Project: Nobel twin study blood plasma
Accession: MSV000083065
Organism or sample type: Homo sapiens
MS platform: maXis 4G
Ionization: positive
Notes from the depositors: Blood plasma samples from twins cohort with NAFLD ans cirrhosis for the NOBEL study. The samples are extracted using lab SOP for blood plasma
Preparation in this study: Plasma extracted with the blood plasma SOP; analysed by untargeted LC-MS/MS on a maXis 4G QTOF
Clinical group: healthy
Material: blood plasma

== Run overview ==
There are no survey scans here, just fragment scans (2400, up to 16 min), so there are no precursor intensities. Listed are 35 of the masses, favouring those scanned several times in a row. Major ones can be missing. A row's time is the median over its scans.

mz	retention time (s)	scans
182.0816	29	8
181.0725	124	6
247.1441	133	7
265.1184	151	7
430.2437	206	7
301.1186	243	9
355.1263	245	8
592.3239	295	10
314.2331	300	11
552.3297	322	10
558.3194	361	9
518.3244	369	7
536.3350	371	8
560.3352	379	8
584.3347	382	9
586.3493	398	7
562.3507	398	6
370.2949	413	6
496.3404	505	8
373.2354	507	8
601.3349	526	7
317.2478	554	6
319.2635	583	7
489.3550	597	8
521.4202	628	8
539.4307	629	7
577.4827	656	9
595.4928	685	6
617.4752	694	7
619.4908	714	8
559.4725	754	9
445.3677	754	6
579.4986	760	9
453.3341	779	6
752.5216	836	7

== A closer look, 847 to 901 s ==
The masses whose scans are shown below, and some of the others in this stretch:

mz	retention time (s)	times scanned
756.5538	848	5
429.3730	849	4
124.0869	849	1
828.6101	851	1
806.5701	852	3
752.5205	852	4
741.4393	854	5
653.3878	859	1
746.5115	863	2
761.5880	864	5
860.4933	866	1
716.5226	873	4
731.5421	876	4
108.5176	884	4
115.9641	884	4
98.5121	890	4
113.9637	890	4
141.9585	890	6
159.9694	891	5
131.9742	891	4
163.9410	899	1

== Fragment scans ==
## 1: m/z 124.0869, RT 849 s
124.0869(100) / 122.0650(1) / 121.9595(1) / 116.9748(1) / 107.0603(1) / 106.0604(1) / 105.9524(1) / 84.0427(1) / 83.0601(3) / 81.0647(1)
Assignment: The ion is C6H10N3+.

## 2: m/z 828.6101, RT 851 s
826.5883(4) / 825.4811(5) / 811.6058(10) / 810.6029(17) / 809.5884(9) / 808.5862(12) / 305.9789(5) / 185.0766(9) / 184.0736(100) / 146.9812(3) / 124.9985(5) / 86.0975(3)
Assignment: Tentative composition C46H87NO9P+. This ion alone may not settle the call. Estimated probability 0.76.
Annotated peaks: m/z 810.6029 C46H85NO8P+ (H2O lost)

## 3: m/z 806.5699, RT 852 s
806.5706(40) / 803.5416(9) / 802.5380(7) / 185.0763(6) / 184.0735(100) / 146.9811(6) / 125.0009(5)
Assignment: Tentatively the lipid PC 38:6 (C46H80NO8P, [M+H]+). A better scan would help confirm this. Estimated probability 0.69.
Annotated peaks: m/z 125.0009 C2H6O4P+; m/z 806.5706 C46H81NO8P+ precursor

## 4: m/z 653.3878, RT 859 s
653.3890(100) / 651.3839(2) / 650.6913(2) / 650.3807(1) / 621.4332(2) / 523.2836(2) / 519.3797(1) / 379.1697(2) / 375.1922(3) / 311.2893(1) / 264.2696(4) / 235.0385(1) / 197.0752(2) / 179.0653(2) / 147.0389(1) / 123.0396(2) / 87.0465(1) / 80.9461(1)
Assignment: Reads as siloxane background ion. A better scan would help confirm this. Estimated probability 0.93.

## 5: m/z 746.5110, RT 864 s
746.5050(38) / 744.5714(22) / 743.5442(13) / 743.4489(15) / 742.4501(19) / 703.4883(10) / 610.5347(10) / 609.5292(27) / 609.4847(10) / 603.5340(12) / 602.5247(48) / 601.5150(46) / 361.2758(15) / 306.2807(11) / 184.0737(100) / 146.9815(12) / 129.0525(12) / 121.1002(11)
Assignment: Tentative composition C43H73NO7P+. A better scan would help confirm this.

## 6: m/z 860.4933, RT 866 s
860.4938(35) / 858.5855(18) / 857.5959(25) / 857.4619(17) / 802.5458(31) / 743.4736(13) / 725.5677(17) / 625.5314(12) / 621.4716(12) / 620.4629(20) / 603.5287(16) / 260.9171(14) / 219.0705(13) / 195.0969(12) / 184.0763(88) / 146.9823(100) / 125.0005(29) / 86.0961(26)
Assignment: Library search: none. Formula: undetermined. Small ions: 86.0961 C5H12N+.

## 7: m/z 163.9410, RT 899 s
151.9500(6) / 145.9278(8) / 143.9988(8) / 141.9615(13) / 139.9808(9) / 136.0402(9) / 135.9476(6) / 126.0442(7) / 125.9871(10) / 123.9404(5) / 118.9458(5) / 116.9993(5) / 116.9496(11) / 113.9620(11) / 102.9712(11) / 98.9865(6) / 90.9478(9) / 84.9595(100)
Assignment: Reads as inorganic or metal-containing ion. Estimated probability 0.65.

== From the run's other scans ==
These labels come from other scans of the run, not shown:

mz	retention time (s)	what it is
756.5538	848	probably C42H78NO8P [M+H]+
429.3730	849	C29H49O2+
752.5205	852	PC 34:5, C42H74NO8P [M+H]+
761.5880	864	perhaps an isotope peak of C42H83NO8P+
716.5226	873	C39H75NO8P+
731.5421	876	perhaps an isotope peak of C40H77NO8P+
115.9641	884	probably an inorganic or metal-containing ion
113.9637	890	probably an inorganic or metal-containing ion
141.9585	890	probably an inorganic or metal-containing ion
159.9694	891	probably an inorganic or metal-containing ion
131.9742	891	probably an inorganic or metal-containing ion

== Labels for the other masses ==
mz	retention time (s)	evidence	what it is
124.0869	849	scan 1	probably C6H10N3+
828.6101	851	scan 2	tentatively C46H87NO9P+
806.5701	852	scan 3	tentatively PC 38:6, C46H80NO8P [M+H]+
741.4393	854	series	probably a PEG-type polymer or detergent, one of a series 44.026 Da apart in neutral mass
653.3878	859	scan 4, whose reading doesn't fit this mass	probably a PEG-type polymer or detergent, one of a series 44.026 Da apart in neutral mass
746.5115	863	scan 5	tentatively C43H73NO7P+
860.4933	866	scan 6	unlabelled
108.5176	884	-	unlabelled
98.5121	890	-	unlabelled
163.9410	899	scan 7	probably an inorganic or metal-containing ion